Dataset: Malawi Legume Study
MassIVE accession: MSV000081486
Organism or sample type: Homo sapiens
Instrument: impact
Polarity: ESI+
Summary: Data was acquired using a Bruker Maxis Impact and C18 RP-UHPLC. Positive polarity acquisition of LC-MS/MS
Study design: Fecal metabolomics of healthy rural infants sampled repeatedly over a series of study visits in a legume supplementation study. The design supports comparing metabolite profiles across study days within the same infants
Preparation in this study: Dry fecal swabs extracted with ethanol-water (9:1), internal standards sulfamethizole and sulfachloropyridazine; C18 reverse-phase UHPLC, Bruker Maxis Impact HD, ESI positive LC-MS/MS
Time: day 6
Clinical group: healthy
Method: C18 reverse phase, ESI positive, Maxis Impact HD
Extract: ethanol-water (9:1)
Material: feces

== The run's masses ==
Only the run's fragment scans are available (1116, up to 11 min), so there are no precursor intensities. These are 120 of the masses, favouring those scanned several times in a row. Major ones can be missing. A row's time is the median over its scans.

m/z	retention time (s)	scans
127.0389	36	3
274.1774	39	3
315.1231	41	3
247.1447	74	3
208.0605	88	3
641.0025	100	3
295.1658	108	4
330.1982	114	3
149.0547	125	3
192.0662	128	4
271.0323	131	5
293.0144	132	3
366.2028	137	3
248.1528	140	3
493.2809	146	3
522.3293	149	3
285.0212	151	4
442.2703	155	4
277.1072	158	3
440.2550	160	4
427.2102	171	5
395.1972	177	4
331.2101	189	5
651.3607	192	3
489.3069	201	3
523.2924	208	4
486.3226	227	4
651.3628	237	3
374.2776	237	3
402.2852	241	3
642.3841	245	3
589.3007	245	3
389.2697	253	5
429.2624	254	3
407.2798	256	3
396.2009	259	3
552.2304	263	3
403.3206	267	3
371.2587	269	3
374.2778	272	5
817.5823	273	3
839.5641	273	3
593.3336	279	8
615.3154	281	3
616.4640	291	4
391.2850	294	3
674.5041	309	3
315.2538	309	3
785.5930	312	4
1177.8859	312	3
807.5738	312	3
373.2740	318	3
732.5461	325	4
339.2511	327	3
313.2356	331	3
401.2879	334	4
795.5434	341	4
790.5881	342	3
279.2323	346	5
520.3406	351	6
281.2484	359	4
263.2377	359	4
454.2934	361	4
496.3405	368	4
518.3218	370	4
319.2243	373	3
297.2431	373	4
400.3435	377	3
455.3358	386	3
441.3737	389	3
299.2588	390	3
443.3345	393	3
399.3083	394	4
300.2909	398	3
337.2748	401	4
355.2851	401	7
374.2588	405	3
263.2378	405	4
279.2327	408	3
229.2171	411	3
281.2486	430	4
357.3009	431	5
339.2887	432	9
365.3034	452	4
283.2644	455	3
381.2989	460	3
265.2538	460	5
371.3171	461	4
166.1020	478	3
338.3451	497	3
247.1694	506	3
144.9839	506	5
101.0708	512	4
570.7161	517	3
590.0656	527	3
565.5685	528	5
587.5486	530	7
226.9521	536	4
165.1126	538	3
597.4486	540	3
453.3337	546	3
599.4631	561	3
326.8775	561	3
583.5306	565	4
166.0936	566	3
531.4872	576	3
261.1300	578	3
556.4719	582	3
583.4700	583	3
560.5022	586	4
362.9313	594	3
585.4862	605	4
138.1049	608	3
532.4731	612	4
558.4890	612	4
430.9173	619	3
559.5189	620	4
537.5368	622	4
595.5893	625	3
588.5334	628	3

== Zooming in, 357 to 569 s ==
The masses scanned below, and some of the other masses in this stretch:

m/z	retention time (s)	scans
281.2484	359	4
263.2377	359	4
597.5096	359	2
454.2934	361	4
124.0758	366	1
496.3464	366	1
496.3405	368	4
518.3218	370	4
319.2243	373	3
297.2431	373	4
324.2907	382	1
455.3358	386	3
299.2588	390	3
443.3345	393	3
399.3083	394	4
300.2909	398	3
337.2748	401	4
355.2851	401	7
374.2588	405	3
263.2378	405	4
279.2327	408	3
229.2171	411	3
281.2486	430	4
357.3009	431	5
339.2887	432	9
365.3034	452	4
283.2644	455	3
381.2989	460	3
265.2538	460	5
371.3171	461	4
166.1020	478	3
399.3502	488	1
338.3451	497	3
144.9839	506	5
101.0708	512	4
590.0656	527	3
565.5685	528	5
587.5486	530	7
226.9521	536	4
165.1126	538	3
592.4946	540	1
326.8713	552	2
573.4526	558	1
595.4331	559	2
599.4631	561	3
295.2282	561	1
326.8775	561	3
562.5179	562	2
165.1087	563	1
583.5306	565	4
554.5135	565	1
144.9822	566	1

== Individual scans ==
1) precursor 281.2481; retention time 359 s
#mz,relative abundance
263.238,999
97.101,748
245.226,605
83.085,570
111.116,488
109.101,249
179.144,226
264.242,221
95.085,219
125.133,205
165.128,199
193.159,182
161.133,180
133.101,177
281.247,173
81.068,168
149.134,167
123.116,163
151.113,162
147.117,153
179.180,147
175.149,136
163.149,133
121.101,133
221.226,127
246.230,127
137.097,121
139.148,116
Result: The ion is C18H33O2+. (p = 1.00).
Peak assignments:
m/z 281.247 precursor
m/z 263.238 C18H31O+ (H2O lost)
m/z 245.226 C18H29+ (2 H2O lost)
m/z 221.226 C16H29+ (C2H4O2 lost)
m/z 193.159 C13H21O+ (C5H12O lost)
m/z 179.180 C13H23+ (C5H10O2 lost)
m/z 179.144 C12H19O+ (C6H14O lost)
m/z 165.128 C11H17O+ (C7H16O lost)
m/z 163.149 C12H19+ (C6H14O2 lost)
m/z 151.113 C10H15O+ (C8H18O lost)
m/z 147.117 C11H15+
m/z 139.148 C10H19+ (C8H14O2 lost)
m/z 137.097 C9H13O+ (C9H20O lost)
m/z 133.101 C10H13+
m/z 125.133 C9H17+ (C9H16O2 lost)
m/z 123.116 C9H15+ (C9H18O2 lost)
m/z 121.101 C9H13+ (C9H20O2 lost)
m/z 111.116 C8H15+ (C10H18O2 lost)
m/z 109.101 C8H13+ (C10H20O2 lost)
m/z 97.101 C7H13+ (C11H20O2 lost)
m/z 95.085 C7H11+ (C11H22O2 lost)
m/z 83.085 C6H11+ (C12H22O2 lost)

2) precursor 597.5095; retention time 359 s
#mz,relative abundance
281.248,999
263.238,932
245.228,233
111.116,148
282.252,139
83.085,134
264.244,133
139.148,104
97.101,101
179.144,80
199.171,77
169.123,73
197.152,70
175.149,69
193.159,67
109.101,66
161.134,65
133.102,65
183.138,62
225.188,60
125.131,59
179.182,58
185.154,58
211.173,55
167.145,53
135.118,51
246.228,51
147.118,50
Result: The ion is C36H69O6+. (p = 0.99). Likely class: Fatty Acyls.
Peak assignments:
m/z 281.248 C18H33O2+
m/z 263.238 C18H31O+
m/z 245.228 C18H29+
m/z 197.152 C12H21O2+
m/z 193.159 C13H21O+
m/z 185.154 C11H21O2+
m/z 183.138 C11H19O2+
m/z 179.144 C12H19O+
m/z 175.149 C13H19+
m/z 169.123 C10H17O2+
m/z 147.118 C11H15+
m/z 139.148 C10H19+
m/z 135.118 C10H15+
m/z 133.102 C10H13+
m/z 125.131 C9H17+
m/z 111.116 C8H15+
m/z 109.101 C8H13+
m/z 97.101 C7H13+
m/z 83.085 C6H11+

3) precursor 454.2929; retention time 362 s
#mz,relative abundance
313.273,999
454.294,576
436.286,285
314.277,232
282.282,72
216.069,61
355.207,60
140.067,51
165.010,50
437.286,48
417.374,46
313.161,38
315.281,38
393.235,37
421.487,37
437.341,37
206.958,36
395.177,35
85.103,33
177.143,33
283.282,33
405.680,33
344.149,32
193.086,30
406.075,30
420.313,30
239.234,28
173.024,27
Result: Lipid: LPE 16:0 (C21H44NO7P, [M+H]+).
Peak assignments:
m/z 454.294 precursor
m/z 313.273 C19H37O3+ (C2H8NO4P lost)

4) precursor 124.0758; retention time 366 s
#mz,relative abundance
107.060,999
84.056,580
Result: Tentative composition C7H10NO+. This scan alone may not settle the call.

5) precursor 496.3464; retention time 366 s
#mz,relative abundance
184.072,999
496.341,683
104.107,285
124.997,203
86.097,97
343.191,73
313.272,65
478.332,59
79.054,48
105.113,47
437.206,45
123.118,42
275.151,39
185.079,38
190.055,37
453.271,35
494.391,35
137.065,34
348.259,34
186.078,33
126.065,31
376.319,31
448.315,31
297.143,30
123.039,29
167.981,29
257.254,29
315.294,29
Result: The ion is C24H51NO7P+. (p = 0.99).
Peak assignments:
m/z 496.341 precursor
m/z 478.332 C24H49NO6P+ (H2O lost)
m/z 343.191 C14H32O7P+ (C10H19N lost)
m/z 313.272 C19H37O3+ (C5H14NO4P lost)
m/z 184.072 C5H15NO4P+
m/z 123.118 C9H15+
m/z 104.107 C5H14NO+
m/z 86.097 C5H12N+
m/z 79.054 C6H7+

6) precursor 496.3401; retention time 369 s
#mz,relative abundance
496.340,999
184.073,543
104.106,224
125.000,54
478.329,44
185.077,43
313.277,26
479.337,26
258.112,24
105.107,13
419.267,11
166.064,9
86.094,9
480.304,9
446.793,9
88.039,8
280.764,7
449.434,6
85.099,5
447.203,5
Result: Fragments are those of a lysophosphatidylcholine. Mass fits LPC 16:0, C24H50NO7P, as [M+H]+.
Peak assignments:
m/z 496.340 precursor
m/z 478.329 C24H49NO6P+ (H2O lost)
m/z 184.073 C5H15NO4P+
m/z 125.000 C2H6O4P+
m/z 104.106 C5H14NO+

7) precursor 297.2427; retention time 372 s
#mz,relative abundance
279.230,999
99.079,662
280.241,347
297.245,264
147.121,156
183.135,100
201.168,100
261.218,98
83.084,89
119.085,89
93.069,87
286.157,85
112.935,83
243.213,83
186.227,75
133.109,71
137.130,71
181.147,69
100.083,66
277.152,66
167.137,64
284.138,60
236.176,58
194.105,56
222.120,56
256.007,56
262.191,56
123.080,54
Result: The ion is C18H33O3+. (p = 1.00).
Peak assignments:
m/z 297.245 precursor
m/z 279.230 C18H31O2+ (H2O lost)
m/z 123.080 C8H11O+ (C10H22O2 lost)
m/z 119.085 C9H11+
m/z 99.079 C6H11O+ (C12H22O2 lost)
m/z 93.069 C7H9+

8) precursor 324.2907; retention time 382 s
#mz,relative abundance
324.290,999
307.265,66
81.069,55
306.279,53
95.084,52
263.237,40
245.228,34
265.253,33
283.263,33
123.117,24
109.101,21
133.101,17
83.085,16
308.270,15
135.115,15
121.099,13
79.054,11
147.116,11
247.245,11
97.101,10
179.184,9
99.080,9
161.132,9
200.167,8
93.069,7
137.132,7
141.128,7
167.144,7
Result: The ion is C20H38NO2+. (p = 1.00).
Peak assignments:
m/z 324.290 precursor
m/z 307.265 C20H35O2+ (NH3 lost)
m/z 306.279 C20H36NO+ (H2O lost)
m/z 283.263 C18H35O2+ (C2H3N lost)
m/z 265.253 C18H33O+ (C2H5NO lost)
m/z 263.237 C18H31O+ (C2H7NO lost)
m/z 167.144 C11H19O+ (C9H19NO lost)
m/z 161.132 C12H17+
m/z 147.116 C11H15+
m/z 141.128 C9H17O+ (C11H21NO lost)
m/z 137.132 C10H17+ (C10H21NO2 lost)
m/z 135.115 C10H15+ (C10H23NO2 lost)
m/z 133.101 C10H13+
m/z 123.117 C9H15+
m/z 109.101 C8H13+
m/z 99.080 C6H11O+
m/z 97.101 C7H13+
m/z 95.084 C7H11+
m/z 93.069 C7H9+
m/z 83.085 C6H11+
m/z 81.069 C6H9+
m/z 79.054 C6H7+

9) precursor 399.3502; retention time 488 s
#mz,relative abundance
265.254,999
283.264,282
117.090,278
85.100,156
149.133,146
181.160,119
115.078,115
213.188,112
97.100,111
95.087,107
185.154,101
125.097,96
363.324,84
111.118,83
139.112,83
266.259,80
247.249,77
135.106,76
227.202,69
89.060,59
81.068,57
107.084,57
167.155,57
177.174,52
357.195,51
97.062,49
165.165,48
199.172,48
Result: Ion C24H47O4+, likely [M+H]+ of C24H46O4; structure open. (p = 0.92).
Peak assignments:
m/z 363.324 C24H43O2+ (2 H2O lost)
m/z 283.264 C18H35O2+ (C6H12O2 lost)
m/z 265.254 C18H33O+ (C6H14O3 lost)
m/z 185.154 C11H21O2+
m/z 149.133 C11H17+
m/z 139.112 C9H15O+
m/z 125.097 C8H13O+
m/z 117.090 C6H13O2+
m/z 111.118 C8H15+
m/z 97.100 C7H13+
Structure candidates for C24H46O4 [M+H]+, most likely first:
9-hexanoyloxyoctadecanoic acid, CCCCCCCCCC(CCCCCCCC(=O)O)OC(=O)CCCCC: 13%
12-hexanoyloxyoctadecanoic acid, CCCCCCC(CCCCCCCCCCC(=O)O)OC(=O)CCCCC: 9%
2,2-bis(hydroxymethyl)butyl (Z)-octadec-9-enoate, CCCCCCCCC=CCCCCCCCC(=O)OCC(CC)(CO)CO: 3%
not listed: 75%

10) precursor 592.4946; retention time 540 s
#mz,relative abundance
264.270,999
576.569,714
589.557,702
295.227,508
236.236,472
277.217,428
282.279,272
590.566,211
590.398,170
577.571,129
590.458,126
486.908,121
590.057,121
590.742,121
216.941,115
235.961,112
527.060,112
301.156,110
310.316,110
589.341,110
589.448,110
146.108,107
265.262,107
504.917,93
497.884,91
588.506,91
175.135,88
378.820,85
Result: Tentative composition C36H66NO5+. Some main peaks are unassigned, so the spectrum may be mixed.

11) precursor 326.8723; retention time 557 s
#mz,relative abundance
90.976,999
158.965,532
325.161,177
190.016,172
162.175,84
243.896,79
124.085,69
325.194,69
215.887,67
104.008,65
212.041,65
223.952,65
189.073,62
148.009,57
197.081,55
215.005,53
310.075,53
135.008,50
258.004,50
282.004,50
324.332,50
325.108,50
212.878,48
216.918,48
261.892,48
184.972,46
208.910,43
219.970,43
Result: Likely inorganic or metal-containing ion. This scan alone may not settle the call. (p = 0.77)

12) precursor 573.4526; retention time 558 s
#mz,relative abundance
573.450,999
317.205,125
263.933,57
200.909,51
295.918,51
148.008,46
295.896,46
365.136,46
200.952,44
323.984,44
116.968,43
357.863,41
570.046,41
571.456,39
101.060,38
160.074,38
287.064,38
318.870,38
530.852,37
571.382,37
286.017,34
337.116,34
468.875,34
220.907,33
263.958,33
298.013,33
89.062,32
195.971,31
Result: Tentative composition C36H61O5+. This scan alone may not settle the call.

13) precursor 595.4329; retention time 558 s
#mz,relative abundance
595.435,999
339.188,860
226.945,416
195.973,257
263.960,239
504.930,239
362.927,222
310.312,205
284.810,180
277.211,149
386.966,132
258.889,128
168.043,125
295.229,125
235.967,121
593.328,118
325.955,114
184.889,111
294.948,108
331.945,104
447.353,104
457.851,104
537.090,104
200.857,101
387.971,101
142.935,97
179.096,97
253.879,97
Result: Tentative composition C36H60NaO5+. Another ion of the same compound would help confirm this. Some main peaks are unassigned, so the spectrum may be mixed.

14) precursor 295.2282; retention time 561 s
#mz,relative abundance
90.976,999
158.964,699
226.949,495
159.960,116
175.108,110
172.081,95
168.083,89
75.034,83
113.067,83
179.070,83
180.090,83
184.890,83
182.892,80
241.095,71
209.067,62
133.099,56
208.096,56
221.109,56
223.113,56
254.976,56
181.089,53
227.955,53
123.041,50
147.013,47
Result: Tentative composition C18H31O3+. The call may need more than this one scan. Some main peaks are unassigned, so the spectrum may be mixed.

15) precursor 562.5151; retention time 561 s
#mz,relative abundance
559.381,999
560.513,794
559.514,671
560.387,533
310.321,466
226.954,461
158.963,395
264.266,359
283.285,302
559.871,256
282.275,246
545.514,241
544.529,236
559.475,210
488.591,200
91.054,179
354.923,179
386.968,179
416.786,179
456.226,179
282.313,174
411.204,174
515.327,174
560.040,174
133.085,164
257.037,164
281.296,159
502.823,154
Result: The ion is C36H68NO3+. This scan alone may not settle the call. Some main peaks are unassigned, so the spectrum may be mixed.

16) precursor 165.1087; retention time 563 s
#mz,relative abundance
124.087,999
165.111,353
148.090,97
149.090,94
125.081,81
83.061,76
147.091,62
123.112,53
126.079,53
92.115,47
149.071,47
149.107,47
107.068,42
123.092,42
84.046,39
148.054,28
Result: Not annotated.

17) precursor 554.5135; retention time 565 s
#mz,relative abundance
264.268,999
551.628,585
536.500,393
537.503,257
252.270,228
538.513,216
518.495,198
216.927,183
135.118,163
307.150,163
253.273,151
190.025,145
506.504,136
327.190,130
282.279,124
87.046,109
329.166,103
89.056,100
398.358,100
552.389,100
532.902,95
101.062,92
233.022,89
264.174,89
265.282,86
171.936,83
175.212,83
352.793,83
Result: Probably Cer 34:1;O3, C34H67NO4, as [M+H]+.

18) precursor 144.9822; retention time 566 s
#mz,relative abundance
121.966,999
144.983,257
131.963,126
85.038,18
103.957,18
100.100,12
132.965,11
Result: Likely inorganic or metal-containing ion. (p = 0.80)

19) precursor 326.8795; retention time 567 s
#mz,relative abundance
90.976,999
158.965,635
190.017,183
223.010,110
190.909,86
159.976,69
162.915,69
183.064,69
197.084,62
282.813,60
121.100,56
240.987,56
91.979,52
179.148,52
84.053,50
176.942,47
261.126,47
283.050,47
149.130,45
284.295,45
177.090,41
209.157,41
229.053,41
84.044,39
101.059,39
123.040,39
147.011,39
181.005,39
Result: Tentative composition C5H2ClKN4NaO3S2+. Another ion of the same compound would help confirm this. Some main peaks are unassigned, so the spectrum may be mixed.

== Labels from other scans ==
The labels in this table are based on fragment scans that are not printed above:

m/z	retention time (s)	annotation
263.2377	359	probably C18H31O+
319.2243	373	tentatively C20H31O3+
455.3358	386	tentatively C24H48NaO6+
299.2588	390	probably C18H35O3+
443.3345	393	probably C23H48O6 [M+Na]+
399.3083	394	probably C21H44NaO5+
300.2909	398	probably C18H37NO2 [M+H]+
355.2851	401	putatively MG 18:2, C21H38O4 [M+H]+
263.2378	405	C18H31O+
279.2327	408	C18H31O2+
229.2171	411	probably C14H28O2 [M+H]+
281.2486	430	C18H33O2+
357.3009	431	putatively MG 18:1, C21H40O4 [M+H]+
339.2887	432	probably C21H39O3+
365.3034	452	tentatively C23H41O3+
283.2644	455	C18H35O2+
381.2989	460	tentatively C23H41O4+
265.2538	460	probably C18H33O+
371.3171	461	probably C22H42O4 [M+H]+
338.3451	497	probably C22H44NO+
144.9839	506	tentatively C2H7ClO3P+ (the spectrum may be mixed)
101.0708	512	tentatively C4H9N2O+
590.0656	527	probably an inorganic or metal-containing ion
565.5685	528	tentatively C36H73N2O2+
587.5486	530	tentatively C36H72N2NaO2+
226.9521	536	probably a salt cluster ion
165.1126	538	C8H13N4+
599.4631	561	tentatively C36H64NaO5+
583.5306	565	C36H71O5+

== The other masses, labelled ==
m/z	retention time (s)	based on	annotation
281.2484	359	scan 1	C18H33O2+
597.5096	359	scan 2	C36H69O6+
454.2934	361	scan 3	LPE 16:0, C21H44NO7P [M+H]+
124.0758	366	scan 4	tentatively C7H10NO+
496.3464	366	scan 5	C24H51NO7P+
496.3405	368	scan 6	LPC 16:0, C24H50NO7P [M+H]+
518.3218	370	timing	probably [M+Na]+ of the molecule that gives 496.3405 (LPC 16:0)
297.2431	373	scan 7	C18H33O3+
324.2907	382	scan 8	C20H38NO2+
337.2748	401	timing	probably [M+H-H2O]+ of the molecule that gives 355.2851 (putatively MG 18:2)
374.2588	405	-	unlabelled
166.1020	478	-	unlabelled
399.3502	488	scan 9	probably C24H46O4 [M+H]+
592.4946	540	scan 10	tentatively C36H66NO5+ (the spectrum may be mixed)
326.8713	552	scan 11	probably an inorganic or metal-containing ion
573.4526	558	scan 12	tentatively C36H61O5+
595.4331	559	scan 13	tentatively C36H60NaO5+ (the spectrum may be mixed)
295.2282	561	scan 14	tentatively C18H31O3+ (the spectrum may be mixed)
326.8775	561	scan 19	tentatively C5H2ClKN4NaO3S2+ (the spectrum may be mixed)
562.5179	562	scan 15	probably C36H68NO3+ (the spectrum may be mixed)
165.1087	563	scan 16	unlabelled
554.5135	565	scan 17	likely Cer 34:1;O3, C34H67NO4 [M+H]+
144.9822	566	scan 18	probably an inorganic or metal-containing ion

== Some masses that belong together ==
- At 368 s, 2 masses probably come from one molecule, LPC 16:0 (C24H50NO7P): 496.3405 [M+H]+ and 518.3218 [M+Na]+.
- At 401 s, 2 masses probably come from one molecule, putatively MG 18:2 (C21H38O4): 355.2851 [M+H]+ and 337.2748 [M+H-H2O]+.